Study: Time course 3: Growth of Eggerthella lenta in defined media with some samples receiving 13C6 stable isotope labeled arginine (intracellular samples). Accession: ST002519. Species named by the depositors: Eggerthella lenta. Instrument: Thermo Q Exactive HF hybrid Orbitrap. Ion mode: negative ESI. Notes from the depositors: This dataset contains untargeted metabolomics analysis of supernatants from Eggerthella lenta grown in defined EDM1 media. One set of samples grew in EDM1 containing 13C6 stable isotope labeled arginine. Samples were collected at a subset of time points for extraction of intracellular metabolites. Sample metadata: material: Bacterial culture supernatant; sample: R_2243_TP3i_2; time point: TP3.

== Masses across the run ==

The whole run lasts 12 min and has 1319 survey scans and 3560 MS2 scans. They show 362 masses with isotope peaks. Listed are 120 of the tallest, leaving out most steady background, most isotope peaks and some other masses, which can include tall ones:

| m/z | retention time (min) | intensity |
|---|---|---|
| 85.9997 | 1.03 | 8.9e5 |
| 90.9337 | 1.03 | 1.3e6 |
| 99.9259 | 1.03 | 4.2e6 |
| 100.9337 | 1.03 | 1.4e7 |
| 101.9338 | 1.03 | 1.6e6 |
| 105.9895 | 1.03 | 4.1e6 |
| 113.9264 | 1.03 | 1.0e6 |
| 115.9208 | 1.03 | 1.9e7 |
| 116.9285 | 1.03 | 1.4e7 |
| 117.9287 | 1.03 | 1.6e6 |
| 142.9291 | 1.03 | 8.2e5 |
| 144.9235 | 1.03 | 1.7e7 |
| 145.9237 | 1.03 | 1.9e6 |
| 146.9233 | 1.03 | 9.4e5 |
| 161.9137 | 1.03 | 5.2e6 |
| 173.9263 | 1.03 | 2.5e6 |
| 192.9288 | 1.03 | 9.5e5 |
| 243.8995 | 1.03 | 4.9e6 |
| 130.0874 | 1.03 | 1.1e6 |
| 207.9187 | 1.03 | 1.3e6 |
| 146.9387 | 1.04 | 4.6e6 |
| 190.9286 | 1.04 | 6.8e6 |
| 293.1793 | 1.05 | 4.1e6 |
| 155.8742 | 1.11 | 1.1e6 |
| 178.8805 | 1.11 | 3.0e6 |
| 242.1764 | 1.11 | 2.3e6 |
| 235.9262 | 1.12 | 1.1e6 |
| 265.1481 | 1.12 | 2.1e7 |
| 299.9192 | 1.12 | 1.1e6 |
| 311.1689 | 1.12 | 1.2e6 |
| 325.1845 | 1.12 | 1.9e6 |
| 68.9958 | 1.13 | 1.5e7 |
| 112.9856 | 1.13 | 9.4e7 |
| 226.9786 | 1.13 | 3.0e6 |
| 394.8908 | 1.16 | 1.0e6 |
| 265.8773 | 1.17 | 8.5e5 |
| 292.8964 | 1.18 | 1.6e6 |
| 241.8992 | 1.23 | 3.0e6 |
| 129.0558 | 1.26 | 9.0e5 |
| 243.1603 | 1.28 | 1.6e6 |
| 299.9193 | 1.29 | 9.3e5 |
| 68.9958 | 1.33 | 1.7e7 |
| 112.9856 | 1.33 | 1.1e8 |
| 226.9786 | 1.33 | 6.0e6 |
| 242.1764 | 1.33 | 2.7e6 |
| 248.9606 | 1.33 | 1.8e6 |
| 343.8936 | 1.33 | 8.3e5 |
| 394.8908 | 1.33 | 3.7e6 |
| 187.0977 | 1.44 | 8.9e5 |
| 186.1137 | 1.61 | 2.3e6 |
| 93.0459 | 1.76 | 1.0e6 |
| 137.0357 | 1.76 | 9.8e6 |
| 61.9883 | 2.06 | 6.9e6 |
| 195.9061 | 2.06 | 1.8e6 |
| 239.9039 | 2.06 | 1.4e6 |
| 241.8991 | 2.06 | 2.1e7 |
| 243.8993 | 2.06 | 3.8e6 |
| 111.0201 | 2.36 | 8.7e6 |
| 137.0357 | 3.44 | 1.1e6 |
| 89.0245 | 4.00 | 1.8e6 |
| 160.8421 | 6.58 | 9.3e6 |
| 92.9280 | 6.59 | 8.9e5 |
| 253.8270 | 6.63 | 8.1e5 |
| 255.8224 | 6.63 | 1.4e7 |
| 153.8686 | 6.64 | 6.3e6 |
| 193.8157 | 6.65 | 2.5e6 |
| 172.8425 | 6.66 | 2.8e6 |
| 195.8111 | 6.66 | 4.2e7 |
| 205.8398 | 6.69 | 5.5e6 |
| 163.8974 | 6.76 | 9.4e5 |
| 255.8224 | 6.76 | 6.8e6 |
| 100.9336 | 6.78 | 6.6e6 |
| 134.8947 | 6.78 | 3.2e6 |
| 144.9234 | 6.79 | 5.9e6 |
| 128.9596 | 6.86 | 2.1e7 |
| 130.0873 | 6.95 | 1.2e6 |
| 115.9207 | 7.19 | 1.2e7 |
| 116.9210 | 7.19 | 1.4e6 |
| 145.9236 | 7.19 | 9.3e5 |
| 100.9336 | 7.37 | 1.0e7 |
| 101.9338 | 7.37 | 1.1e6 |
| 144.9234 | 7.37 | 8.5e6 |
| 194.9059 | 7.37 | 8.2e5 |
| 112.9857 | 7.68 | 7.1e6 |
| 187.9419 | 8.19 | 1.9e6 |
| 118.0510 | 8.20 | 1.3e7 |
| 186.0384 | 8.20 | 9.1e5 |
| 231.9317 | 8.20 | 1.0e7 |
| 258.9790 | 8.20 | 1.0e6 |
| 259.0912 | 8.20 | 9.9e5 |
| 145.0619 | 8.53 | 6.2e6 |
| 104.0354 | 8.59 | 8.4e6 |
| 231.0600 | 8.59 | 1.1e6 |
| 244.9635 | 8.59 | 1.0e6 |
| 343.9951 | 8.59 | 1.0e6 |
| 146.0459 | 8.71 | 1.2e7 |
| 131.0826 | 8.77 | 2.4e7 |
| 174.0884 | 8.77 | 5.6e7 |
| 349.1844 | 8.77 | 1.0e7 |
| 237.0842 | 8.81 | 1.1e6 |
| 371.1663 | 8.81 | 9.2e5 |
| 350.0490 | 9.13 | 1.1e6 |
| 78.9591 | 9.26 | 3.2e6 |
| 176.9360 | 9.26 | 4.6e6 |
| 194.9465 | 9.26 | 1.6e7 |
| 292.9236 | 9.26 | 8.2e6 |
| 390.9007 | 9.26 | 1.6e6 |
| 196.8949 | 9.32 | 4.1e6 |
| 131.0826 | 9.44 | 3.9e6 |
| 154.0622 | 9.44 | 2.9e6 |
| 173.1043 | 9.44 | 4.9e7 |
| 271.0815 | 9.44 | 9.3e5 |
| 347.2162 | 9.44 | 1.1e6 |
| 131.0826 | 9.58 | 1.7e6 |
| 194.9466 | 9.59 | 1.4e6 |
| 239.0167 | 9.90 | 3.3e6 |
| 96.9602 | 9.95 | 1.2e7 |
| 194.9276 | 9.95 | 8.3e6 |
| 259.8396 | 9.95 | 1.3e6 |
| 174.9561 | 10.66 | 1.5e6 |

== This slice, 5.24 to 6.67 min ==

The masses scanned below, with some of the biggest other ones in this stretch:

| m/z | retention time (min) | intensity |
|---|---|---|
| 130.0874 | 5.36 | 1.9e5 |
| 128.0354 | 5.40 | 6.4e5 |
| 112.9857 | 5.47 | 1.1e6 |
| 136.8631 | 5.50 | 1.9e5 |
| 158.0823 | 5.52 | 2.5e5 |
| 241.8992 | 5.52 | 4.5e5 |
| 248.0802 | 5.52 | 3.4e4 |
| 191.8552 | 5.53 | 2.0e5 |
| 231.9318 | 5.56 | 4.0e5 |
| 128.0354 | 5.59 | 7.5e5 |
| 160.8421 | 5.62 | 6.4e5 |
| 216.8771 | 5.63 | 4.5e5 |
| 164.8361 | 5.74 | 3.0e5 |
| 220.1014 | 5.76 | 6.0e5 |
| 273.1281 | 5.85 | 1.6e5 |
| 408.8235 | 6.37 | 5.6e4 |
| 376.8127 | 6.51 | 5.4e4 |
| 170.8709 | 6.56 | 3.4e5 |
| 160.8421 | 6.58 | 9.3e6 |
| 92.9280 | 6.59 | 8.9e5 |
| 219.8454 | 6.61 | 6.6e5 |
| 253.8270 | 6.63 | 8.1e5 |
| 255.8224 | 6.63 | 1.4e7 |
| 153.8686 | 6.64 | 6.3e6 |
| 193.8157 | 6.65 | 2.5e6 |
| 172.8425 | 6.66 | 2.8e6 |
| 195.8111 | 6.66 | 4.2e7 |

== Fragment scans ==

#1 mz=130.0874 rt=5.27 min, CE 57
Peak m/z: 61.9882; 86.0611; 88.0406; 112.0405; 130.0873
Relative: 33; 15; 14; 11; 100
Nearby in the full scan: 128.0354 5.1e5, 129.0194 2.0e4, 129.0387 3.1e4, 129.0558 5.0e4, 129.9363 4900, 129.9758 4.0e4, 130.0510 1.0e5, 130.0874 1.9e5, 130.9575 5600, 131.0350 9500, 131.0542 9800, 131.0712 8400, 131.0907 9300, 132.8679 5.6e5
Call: The ion is C6H12NO2-.

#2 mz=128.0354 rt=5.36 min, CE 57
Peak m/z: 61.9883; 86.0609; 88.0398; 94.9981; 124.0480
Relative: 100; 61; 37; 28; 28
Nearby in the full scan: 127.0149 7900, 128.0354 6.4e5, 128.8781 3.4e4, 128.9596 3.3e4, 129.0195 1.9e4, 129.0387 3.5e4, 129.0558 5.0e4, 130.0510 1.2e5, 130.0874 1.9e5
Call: The ion is C5H6NO3-. Estimated probability 0.99.

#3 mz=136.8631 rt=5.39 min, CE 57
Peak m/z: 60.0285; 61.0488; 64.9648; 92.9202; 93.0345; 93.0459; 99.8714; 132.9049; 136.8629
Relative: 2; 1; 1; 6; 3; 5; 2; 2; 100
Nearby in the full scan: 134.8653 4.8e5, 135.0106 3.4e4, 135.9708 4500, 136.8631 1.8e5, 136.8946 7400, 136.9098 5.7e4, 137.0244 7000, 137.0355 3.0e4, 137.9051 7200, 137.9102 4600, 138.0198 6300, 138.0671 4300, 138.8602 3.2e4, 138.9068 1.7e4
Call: Formula: undetermined. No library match.

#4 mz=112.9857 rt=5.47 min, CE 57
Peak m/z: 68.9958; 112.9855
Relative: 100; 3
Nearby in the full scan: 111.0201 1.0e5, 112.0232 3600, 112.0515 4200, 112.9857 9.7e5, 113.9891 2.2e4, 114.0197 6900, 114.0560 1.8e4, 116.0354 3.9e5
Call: [M-H]- of C2HF3O2, probably Trifluoroacetic acid, O=C(O)C(F)(F)F. Estimated probability 0.76. Class: Carboxylic acids and derivatives. A better scan would help confirm this.
Peaks: 112.9855 = precursor; 68.9958 = CF3- loss of CO2
Ranked candidates for C2HF3O2 [M-H]-: Trifluoroacetic acid, O=C(O)C(F)(F)F, p=0.76; none of these, p=0.24

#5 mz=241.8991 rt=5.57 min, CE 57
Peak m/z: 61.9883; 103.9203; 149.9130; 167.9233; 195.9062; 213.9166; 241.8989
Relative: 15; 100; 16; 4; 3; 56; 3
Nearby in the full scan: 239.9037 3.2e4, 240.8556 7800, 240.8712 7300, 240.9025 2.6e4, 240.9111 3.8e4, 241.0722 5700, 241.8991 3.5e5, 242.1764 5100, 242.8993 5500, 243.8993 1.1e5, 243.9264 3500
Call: Reads as inorganic or metal-containing ion. Estimated probability 0.80.

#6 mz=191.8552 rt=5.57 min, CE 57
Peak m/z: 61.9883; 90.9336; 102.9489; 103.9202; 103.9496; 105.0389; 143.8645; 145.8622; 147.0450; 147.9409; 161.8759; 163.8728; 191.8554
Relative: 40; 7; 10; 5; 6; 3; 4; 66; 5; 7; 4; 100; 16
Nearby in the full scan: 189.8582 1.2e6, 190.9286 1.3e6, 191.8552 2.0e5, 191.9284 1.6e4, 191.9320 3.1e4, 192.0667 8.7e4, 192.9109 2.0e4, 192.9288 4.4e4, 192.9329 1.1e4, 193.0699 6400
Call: Reads as inorganic or metal-containing ion. Estimated probability 0.80.

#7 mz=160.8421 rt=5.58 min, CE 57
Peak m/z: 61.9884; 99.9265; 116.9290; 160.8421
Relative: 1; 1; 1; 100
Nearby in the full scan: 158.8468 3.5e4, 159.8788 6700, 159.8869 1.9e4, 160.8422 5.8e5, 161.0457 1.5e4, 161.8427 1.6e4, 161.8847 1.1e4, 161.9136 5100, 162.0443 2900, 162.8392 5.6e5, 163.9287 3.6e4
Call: Reads as inorganic or metal-containing ion. A better scan would help confirm this. Estimated probability 0.78.

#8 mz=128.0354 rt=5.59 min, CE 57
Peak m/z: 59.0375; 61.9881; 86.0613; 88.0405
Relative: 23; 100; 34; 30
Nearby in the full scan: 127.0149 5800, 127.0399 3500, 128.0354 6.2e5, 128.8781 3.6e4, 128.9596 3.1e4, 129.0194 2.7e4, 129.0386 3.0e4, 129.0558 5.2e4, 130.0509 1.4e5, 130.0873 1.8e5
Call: Ion formula probably C5H6NO3-. Estimated probability 0.81.

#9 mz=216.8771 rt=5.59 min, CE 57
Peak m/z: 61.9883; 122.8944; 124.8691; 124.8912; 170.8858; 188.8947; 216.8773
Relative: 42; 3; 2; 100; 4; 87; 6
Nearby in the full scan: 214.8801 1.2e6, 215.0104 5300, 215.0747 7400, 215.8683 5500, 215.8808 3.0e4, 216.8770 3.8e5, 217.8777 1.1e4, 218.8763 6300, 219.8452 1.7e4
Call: Reads as inorganic or metal-containing ion. Estimated probability 0.80.

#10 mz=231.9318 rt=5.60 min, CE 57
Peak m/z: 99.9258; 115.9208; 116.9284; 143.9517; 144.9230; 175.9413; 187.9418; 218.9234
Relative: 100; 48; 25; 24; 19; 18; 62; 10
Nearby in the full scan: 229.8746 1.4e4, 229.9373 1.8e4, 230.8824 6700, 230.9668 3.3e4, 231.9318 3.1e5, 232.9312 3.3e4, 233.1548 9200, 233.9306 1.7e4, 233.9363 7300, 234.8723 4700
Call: Reads as inorganic or metal-containing ion. Estimated probability 0.80.

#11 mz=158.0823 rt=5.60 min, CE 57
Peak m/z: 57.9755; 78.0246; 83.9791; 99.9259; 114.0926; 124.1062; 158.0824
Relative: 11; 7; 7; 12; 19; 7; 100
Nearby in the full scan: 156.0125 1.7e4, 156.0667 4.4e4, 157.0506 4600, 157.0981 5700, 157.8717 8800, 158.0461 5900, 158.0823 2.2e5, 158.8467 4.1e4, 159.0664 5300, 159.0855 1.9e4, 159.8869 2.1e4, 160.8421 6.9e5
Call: C7H12NO3-; most likely C7H13NO3 as [M-H]-. No structure assigned.

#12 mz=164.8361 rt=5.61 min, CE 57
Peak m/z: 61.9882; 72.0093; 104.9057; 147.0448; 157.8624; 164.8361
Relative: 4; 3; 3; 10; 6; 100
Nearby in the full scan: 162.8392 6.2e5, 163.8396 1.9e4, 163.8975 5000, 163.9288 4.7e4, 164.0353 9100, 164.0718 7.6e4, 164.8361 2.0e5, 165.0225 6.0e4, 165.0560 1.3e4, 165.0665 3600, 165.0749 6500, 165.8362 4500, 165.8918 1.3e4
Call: Reads as inorganic or metal-containing ion. A better scan would help confirm this. Estimated probability 0.78.

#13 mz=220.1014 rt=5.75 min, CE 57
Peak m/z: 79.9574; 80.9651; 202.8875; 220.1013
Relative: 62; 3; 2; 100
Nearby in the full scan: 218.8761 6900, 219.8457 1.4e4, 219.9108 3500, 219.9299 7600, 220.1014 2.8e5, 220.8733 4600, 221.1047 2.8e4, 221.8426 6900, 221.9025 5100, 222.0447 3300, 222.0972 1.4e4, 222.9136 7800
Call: C9H18NO3S-; most likely C9H19NO3S as [M-H]-. No structure assigned. Estimated probability 0.97.
Peaks: 220.1013 = precursor; 80.9651 = HO3S-
Ranked candidates for C9H19NO3S [M-H]-: CAPS, O=S(=O)(O)CCCNC1CCCCC1, p=0.46; C[N+]1(CCCS(=O)(=O)[O-])CCCCC1, p=0.07; none of these, p=0.47

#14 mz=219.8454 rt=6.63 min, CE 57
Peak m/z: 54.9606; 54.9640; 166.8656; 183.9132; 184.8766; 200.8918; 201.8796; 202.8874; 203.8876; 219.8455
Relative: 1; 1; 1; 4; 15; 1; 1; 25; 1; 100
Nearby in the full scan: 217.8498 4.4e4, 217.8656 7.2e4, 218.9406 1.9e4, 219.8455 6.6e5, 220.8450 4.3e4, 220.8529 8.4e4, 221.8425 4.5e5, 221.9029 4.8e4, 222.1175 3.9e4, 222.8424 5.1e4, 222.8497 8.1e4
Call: Reads as inorganic or metal-containing ion. Estimated probability 0.80.

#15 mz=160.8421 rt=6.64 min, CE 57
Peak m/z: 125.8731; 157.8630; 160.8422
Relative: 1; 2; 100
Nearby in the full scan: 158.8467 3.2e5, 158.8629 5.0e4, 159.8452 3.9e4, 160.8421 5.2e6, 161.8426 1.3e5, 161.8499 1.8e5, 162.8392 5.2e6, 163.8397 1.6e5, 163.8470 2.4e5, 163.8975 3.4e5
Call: Reads as inorganic or metal-containing ion. A better scan would help confirm this. Estimated probability 0.78.

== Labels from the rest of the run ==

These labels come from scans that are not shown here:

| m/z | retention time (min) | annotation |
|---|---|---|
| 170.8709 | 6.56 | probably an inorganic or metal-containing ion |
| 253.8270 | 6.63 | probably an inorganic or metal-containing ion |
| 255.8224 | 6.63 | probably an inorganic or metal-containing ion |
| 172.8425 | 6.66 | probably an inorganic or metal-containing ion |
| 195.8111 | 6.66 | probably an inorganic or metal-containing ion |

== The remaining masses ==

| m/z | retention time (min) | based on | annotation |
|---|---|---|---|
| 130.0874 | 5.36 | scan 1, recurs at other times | probably C6H12NO2- (perhaps background, or a peak's tail) |
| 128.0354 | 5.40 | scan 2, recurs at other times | C5H6NO3- (perhaps background, or a peak's tail) |
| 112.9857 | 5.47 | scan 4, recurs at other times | likely Trifluoroacetic acid, C2HF3O2 [M-H]-, usually a lab contaminant (perhaps background, or a peak's tail) |
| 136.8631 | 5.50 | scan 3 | no label |
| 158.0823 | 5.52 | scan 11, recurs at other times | probably C7H13NO3 [M-H]- (perhaps background, or a peak's tail) |
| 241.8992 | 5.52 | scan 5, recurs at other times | probably an inorganic or metal-containing ion (perhaps background, or a peak's tail) |
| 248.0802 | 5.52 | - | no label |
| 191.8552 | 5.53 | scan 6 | probably an inorganic or metal-containing ion |
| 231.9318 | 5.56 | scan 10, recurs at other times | probably an inorganic or metal-containing ion (perhaps background, or a peak's tail) |
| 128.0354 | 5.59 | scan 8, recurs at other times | tentatively C5H6NO3- (perhaps background, or a peak's tail) |
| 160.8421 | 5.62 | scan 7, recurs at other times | probably an inorganic or metal-containing ion (perhaps background, or a peak's tail) |
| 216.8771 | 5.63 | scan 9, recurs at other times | probably an inorganic or metal-containing ion (perhaps background, or a peak's tail) |
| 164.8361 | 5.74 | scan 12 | probably an inorganic or metal-containing ion |
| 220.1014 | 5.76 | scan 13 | probably C9H19NO3S [M-H]- |
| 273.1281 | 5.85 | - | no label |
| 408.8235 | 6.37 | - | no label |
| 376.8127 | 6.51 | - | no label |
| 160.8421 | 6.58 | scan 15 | probably an inorganic or metal-containing ion |
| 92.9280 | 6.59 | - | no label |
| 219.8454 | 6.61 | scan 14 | probably an inorganic or metal-containing ion |
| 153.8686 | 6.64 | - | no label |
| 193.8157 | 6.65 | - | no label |